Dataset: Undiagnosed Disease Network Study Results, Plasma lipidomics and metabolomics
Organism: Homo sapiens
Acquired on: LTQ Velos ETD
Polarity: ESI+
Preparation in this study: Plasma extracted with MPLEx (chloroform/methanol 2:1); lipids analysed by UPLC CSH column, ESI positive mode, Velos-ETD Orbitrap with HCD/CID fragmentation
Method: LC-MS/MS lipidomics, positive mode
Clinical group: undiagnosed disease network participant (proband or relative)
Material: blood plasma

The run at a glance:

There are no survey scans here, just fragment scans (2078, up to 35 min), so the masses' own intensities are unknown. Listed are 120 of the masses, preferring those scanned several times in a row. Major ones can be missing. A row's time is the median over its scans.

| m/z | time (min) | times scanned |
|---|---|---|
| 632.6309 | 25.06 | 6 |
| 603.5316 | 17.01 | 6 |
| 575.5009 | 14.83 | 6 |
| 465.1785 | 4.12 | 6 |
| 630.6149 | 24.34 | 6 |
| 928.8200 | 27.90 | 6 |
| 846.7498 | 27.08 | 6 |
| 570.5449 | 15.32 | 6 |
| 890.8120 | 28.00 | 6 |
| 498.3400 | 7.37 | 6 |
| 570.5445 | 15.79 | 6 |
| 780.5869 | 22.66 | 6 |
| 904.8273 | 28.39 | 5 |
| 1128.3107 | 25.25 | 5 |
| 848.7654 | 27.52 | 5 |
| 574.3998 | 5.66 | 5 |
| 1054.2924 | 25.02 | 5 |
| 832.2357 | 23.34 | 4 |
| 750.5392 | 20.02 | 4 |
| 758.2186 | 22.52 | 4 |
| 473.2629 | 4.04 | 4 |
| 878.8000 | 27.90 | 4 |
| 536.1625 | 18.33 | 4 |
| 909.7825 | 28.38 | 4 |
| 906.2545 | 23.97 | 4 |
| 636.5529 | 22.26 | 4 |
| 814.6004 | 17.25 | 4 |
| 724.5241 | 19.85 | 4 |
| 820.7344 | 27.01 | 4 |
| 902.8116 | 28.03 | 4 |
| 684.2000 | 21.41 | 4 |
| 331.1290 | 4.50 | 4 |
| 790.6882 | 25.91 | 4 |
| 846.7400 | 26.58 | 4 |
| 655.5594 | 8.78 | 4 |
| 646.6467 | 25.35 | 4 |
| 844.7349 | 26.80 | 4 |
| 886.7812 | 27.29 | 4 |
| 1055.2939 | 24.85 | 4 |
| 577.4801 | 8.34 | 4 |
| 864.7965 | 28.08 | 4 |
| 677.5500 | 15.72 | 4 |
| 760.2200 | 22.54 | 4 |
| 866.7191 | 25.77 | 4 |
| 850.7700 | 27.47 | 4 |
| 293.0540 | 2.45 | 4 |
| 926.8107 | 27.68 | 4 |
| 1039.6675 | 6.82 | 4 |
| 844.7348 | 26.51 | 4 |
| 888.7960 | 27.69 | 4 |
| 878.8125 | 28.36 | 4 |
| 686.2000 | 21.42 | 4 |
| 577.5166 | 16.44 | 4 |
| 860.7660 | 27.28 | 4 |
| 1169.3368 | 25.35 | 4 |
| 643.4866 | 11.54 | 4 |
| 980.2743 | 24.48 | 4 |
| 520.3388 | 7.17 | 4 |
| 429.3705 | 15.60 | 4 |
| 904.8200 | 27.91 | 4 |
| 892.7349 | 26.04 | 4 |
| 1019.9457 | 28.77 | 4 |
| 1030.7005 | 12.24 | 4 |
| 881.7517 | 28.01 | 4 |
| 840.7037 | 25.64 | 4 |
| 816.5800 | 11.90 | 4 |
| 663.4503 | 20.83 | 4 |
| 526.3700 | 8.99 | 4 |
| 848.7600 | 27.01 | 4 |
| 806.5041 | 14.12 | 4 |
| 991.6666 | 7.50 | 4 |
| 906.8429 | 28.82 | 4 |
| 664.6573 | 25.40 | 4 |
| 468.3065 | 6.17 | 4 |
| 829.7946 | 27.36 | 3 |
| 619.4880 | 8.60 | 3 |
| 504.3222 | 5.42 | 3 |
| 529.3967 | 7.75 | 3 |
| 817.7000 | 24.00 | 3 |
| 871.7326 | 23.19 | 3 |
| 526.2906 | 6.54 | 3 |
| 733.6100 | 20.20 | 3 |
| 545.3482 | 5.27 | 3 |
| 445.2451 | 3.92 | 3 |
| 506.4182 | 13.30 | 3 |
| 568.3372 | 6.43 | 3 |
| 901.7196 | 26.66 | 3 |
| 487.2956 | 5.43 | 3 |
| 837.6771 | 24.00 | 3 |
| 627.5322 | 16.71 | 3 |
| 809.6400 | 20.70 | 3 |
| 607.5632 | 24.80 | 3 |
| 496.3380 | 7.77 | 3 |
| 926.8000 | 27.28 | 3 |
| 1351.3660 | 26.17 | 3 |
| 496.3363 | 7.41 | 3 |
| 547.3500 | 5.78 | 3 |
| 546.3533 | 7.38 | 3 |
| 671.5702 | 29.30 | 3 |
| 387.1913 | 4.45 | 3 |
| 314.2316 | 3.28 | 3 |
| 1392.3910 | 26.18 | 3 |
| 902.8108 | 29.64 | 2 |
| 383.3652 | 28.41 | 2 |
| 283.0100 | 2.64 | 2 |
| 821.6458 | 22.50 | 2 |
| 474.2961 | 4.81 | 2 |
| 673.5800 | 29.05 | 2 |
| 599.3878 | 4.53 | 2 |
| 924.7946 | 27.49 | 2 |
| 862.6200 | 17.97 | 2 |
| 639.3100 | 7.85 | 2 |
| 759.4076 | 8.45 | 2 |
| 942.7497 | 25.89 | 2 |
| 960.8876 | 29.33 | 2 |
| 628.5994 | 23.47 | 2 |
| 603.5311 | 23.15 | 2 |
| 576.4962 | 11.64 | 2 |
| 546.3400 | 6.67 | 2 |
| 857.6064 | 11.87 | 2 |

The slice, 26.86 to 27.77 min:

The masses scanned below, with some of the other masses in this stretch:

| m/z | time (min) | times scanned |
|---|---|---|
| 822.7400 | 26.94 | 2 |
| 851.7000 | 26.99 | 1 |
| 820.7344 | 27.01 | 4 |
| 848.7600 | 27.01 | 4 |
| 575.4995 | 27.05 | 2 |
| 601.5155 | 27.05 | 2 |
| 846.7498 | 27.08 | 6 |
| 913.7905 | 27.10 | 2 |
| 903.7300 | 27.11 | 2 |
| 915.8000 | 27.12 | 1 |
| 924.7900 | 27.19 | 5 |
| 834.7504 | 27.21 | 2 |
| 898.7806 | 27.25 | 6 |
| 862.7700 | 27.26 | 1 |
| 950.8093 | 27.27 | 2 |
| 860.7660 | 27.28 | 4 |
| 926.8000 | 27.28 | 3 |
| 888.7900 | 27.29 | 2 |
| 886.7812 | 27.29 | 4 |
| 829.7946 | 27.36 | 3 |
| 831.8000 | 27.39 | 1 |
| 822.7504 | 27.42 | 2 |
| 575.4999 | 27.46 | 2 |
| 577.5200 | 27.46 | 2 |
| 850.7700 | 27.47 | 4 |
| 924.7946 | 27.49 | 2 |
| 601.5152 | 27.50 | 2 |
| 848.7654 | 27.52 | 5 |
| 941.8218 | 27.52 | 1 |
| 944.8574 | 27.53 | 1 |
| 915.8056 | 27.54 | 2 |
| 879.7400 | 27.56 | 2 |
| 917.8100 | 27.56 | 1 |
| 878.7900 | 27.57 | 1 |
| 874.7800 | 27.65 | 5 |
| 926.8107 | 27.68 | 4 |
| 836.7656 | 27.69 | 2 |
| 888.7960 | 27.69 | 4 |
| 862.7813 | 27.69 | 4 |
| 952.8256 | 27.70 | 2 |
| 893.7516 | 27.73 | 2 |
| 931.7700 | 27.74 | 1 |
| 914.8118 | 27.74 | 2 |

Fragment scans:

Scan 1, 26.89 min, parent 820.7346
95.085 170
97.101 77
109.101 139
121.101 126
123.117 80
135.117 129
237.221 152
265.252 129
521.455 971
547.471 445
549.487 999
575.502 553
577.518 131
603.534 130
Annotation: Lipid: TG 48:2 (C51H94O6, [M+NH4]+).
Peak assignments:
  603.534 C39H71O4+
  577.518 C37H69O4+
  575.502 C37H67O4+
  549.487 C35H65O4+
  547.471 C35H63O4+
  521.455 C33H61O4+
  265.252 C18H33O+
  237.221 C16H29O+
  135.117 C10H15+
  123.117 C9H15+
  121.101 C9H13+
  109.101 C8H13+
  97.101 C7H13+
  95.085 C7H11+

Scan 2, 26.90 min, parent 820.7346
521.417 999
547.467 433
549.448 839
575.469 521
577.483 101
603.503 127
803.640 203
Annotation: Ion C51H98NO6+, likely [M+NH4]+ of C51H94O6; structure open.
Peak assignments:
  577.483 C36H65O5+
  549.448 C34H61O5+
  521.417 C32H57O5+

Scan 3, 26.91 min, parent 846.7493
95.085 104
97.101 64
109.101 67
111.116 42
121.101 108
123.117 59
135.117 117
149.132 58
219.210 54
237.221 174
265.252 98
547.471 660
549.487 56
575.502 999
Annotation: triacylglycerol; TG 50:3; C53H96O6; [M+NH4]+.
Peak assignments:
  575.502 C37H67O4+
  549.487 C35H65O4+
  547.471 C35H63O4+
  265.252 C18H33O+
  237.221 C16H29O+
  219.210 C16H27+
  149.132 C11H17+
  135.117 C10H15+
  123.117 C9H15+
  121.101 C9H13+
  111.116 C8H15+
  109.101 C8H13+
  97.101 C7H13+
  95.085 C7H11+

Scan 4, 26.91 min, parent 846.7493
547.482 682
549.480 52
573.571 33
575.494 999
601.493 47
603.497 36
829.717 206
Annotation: Ion formula probably C53H100NO6+.

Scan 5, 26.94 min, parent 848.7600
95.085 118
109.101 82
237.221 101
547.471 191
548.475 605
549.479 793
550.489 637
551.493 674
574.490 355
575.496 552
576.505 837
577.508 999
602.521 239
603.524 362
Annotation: Ion formula probably C53H100NO6+. The selected precursor is its M+2 isotope peak.

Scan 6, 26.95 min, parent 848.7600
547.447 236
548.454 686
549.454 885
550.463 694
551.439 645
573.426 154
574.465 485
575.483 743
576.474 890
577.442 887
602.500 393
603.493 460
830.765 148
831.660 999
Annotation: Ion formula probably C53H100NO6+. The selected precursor is its M+2 isotope peak.

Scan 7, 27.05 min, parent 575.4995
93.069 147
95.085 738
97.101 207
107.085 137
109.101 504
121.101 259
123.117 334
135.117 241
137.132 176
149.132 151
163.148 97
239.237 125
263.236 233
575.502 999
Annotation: Ion C37H67O4+, likely [M+H-H2O]+ of C37H68O5; structure open.
Peak assignments:
  575.502 C37H67O4+ precursor
  263.236 C18H31O+
  239.237 C16H31O+
  163.148 C12H19+
  149.132 C11H17+
  137.132 C10H17+
  135.117 C10H15+
  123.117 C9H15+
  121.101 C9H13+
  109.101 C8H13+
  107.085 C8H11+
  97.101 C7H13+
  95.085 C7H11+
  93.069 C7H9+

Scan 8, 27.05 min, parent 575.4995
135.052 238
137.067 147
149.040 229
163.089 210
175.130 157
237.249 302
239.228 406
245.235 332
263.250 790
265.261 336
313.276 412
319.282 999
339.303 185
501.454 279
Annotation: Composition C37H67O4+; not identified further. A better scan would help confirm this. Much of the strong signal is not assigned to this ion.

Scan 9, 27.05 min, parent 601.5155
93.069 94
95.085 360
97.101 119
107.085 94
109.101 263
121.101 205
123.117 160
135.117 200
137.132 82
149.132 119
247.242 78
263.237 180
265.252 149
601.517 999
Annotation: Ion formula probably C39H69O4+.
Peak assignments:
  601.517 C39H69O4+ precursor
  265.252 C18H33O+
  263.237 C18H31O+
  247.242 C18H31+
  149.132 C11H17+
  137.132 C10H17+
  135.117 C10H15+
  123.117 C9H15+
  121.101 C9H13+
  109.101 C8H13+
  107.085 C8H11+
  97.101 C7H13+
  95.085 C7H11+
  93.069 C7H9+

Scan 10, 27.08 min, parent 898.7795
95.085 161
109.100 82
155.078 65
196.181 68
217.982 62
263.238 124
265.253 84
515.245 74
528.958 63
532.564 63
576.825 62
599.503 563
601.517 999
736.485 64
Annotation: triacylglycerol; TG 54:5; C57H100O6; [M+NH4]+.
Peak assignments:
  601.517 C39H69O4+
  599.503 C39H67O4+
  109.100 C8H13+
  95.085 C7H11+

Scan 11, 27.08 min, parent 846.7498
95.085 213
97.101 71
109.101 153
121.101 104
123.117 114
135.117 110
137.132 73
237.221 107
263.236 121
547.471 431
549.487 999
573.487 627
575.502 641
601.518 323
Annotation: [M+NH4]+ of TG 50:3, C53H96O6 (rule-based lipid annotation).
Peak assignments:
  601.518 C39H69O4+
  575.502 C37H67O4+
  573.487 C37H65O4+
  549.487 C35H65O4+
  547.471 C35H63O4+
  263.236 C18H31O+
  237.221 C16H29O+
  137.132 C10H17+
  135.117 C10H15+
  123.117 C9H15+
  121.101 C9H13+
  109.101 C8H13+
  97.101 C7H13+
  95.085 C7H11+

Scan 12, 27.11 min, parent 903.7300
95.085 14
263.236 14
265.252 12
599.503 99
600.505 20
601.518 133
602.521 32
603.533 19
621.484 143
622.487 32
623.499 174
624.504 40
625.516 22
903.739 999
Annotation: Ion formula probably C57H98NaO6+.

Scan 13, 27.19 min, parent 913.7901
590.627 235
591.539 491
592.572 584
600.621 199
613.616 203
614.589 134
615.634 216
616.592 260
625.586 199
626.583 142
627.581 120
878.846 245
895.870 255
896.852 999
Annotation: Ion formula probably C57H105N2O6+. Another ion of the same compound would help confirm this.

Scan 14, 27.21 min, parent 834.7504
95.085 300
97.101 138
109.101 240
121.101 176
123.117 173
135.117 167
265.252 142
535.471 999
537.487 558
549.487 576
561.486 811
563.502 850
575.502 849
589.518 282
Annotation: Lipid: TG 49:2 (C52H96O6, [M+NH4]+).
Peak assignments:
  589.518 C38H69O4+
  575.502 C37H67O4+
  563.502 C36H67O4+
  561.486 C36H65O4+
  549.487 C35H65O4+
  537.487 C34H65O4+
  535.471 C34H63O4+
  265.252 C18H33O+
  135.117 C10H15+
  123.117 C9H15+
  121.101 C9H13+
  109.101 C8H13+
  97.101 C7H13+
  95.085 C7H11+

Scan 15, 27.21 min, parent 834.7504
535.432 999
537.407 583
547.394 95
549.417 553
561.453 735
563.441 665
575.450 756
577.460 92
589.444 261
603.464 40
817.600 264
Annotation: Ion formula probably C52H100NO6+.

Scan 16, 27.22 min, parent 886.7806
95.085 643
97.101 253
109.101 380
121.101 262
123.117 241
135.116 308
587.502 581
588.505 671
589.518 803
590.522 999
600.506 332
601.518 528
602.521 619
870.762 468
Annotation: Level 3: TG 53:4 | C56H100O6 | [M+NH4]+.
Peak assignments:
  870.762 C56H102O6+•
  601.518 C39H69O4+
  589.518 C38H69O4+
  587.502 C38H67O4+
  135.116 C10H15+
  123.117 C9H15+
  121.101 C9H13+
  109.101 C8H13+
  97.101 C7H13+
  95.085 C7H11+

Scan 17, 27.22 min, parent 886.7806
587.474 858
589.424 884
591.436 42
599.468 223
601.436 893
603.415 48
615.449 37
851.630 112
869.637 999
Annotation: Ion formula probably C56H104NO6+. Much of the strong signal is not assigned to this ion.

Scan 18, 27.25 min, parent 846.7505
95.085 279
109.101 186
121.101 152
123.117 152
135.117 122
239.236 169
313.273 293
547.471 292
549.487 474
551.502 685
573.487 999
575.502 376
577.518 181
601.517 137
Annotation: Level 3: TG 50:3 | C53H96O6 | [M+NH4]+.
Peak assignments:
  601.517 C39H69O4+
  577.518 C37H69O4+
  575.502 C37H67O4+
  573.487 C37H65O4+
  551.502 C35H67O4+
  549.487 C35H65O4+
  547.471 C35H63O4+
  313.273 C19H37O3+
  239.236 C16H31O+
  135.117 C10H15+
  123.117 C9H15+
  121.101 C9H13+
  109.101 C8H13+
  95.085 C7H11+

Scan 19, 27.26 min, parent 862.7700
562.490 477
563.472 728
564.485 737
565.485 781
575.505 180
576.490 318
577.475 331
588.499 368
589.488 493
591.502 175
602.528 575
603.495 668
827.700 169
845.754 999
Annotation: Ion formula probably C54H102NO6+. The selected precursor is its M+2 isotope peak.

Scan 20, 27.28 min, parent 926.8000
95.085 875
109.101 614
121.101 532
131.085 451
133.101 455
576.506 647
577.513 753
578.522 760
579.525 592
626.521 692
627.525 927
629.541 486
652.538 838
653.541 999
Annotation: Composition C59H106NO6+; not identified further. The selected precursor is its M+2 isotope peak.

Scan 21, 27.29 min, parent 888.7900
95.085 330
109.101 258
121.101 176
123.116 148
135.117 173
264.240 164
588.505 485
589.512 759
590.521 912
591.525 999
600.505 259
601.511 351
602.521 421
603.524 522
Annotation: Composition C56H104NO6+; not identified further. The selected precursor is its M+2 isotope peak.

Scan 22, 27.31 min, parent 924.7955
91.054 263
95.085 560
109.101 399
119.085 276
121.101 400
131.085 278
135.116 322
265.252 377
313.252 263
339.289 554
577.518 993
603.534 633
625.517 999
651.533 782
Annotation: [M+NH4]+ of TG 56:6, C59H102O6 (rule-based lipid annotation). Only the total of carbons and double bonds is known.
Peak assignments:
  651.533 C43H71O4+
  625.517 C41H69O4+
  603.534 C39H71O4+
  577.518 C37H69O4+
  339.289 C21H39O3+
  313.252 C22H33O+
  265.252 C18H33O+
  135.116 C10H15+
  131.085 C10H11+
  121.101 C9H13+
  119.085 C9H11+
  109.101 C8H13+
  95.085 C7H11+
  91.054 C7H7+

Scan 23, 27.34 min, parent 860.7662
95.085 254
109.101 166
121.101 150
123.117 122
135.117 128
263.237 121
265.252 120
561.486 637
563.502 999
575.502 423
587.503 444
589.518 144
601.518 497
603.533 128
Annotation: Level 3: TG 51:3 | C54H98O6 | [M+NH4]+.
Peak assignments:
  603.533 C39H71O4+
  601.518 C39H69O4+
  589.518 C38H69O4+
  587.503 C38H67O4+
  575.502 C37H67O4+
  563.502 C36H67O4+
  561.486 C36H65O4+
  265.252 C18H33O+
  263.237 C18H31O+
  135.117 C10H15+
  123.117 C9H15+
  121.101 C9H13+
  109.101 C8H13+
  95.085 C7H11+

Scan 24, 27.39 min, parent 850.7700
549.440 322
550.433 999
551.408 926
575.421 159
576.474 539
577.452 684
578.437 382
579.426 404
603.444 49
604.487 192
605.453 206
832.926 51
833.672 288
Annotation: Ion formula probably C53H102NO6+. The selected precursor is its M+2 isotope peak.

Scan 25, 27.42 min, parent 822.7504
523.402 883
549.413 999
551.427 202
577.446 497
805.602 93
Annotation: Ion formula probably C51H100NO6+. A better scan would help confirm this. Much of the strong signal is not assigned to this ion.

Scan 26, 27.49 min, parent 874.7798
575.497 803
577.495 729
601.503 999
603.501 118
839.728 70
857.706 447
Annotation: Ion formula probably C55H104NO6+. Much of the strong signal is not assigned to this ion.

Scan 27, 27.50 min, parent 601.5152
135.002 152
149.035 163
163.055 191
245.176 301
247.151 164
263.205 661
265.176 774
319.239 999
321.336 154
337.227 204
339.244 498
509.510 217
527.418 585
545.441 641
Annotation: Ion formula probably C39H69O4+. A better scan would help confirm this. Much of the strong signal is not assigned to this ion.

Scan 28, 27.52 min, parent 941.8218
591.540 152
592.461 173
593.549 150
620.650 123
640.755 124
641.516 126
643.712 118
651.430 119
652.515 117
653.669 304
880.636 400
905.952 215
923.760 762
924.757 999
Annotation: Ion formula probably C59H109N2O6+. Another ion of the same compound would help confirm this.

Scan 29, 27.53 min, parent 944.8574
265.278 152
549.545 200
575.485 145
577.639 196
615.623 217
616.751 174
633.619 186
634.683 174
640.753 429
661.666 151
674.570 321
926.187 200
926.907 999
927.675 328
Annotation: Ion formula probably C60H114NO6+.

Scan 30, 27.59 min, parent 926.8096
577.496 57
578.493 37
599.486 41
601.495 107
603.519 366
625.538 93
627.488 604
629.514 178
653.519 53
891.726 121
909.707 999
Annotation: Ion formula probably C59H108NO6+. A better scan would help confirm this. Much of the strong signal is not assigned to this ion.

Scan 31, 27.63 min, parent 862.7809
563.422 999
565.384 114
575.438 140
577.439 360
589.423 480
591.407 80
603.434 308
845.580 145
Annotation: Ion formula probably C54H104NO6+. A better scan would help confirm this. Much of the strong signal is not assigned to this ion.

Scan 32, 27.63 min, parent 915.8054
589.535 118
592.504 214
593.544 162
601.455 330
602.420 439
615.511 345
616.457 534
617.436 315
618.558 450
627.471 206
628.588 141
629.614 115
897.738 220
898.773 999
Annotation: Ion formula probably C57H107N2O6+. Another ion of the same compound would help confirm this.

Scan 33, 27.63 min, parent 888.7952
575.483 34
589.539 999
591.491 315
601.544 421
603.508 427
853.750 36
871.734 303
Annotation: Ion formula probably C56H106NO6+.
Peak assignments:
  601.544 C39H71NO3+•
  589.539 C35H73O6+

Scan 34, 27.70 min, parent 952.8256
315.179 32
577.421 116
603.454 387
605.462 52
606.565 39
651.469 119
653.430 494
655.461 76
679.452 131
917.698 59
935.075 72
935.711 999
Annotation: Composition C61H110NO6+; not identified further. A better scan would help confirm this. Much of the strong signal is not assigned to this ion.

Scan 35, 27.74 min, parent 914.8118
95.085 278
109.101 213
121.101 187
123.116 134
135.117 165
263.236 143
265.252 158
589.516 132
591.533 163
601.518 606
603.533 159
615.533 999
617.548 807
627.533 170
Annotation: Level 3: TG 55:4 | C58H104O6 | [M+NH4]+.
Peak assignments:
  627.533 C41H71O4+
  617.548 C40H73O4+
  615.533 C40H71O4+
  603.533 C39H71O4+
  601.518 C39H69O4+
  591.533 C38H71O4+
  589.516 C38H69O4+
  265.252 C18H33O+
  263.236 C18H31O+
  135.117 C10H15+
  123.116 C9H15+
  121.101 C9H13+
  109.101 C8H13+
  95.085 C7H11+

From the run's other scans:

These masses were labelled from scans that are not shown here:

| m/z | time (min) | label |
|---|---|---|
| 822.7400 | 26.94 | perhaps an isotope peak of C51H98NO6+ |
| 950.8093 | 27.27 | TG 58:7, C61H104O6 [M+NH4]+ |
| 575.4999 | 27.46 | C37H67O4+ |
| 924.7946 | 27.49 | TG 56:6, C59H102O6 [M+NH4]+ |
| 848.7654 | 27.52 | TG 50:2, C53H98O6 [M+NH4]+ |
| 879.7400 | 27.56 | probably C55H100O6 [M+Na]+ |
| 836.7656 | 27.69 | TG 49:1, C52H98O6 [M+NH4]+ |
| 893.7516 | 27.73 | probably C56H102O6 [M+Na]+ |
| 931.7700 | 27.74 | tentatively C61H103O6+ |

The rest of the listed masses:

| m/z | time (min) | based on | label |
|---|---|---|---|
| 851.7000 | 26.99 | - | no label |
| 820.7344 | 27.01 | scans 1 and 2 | TG 48:2, C51H94O6 [M+NH4]+ |
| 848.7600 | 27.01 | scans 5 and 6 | perhaps an isotope peak of C53H100NO6+ |
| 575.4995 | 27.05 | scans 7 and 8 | probably C37H68O5 [M+H-H2O]+ |
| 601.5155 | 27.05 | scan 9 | tentatively C39H69O4+ |
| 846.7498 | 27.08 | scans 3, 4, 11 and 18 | TG 50:3, C53H96O6 [M+NH4]+ |
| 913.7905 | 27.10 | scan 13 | tentatively C57H105N2O6+ |
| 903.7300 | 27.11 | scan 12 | perhaps an isotope peak of C57H98NaO6+ |
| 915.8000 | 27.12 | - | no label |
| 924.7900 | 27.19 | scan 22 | TG 56:6, C59H102O6 [M+NH4]+ |
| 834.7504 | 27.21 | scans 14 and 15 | TG 49:2, C52H96O6 [M+NH4]+ |
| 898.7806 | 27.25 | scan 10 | TG 54:5, C57H100O6 [M+NH4]+ |
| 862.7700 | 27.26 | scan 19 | perhaps an isotope peak of C54H102NO6+ |
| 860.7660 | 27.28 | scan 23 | TG 51:3, C54H98O6 [M+NH4]+ |
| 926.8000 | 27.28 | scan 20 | perhaps an isotope peak of C59H106NO6+ |
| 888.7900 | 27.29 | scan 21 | perhaps an isotope peak of C56H104NO6+ |
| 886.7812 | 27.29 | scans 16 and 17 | TG 53:4, C56H100O6 [M+NH4]+ |
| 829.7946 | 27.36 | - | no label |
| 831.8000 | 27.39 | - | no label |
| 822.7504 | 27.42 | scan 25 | tentatively C51H100NO6+ (the spectrum may be mixed) |
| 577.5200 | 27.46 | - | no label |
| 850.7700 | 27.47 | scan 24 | perhaps an isotope peak of C53H102NO6+ |
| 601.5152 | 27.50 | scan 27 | tentatively C39H69O4+ (the spectrum may be mixed) |
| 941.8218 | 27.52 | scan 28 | tentatively C59H109N2O6+ |
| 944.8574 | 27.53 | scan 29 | tentatively C60H114NO6+ |
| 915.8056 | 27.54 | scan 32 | tentatively C57H107N2O6+ |
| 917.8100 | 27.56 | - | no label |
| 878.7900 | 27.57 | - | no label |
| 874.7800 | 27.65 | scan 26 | tentatively C55H104NO6+ (the spectrum may be mixed) |
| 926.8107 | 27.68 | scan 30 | tentatively C59H108NO6+ (the spectrum may be mixed) |
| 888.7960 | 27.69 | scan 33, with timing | probably [M+NH4]+ of the molecule that gives 893.7516 (C56H102O6) |
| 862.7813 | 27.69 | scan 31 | tentatively C54H104NO6+ (the spectrum may be mixed) |
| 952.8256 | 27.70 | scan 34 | probably C61H110NO6+ (the spectrum may be mixed) |
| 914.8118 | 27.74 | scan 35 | TG 55:4, C58H104O6 [M+NH4]+ |

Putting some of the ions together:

- At 27.73 min, 2 masses probably come from one molecule, C56H102O6: 893.7516 [M+Na]+ and 888.7960 [M+NH4]+.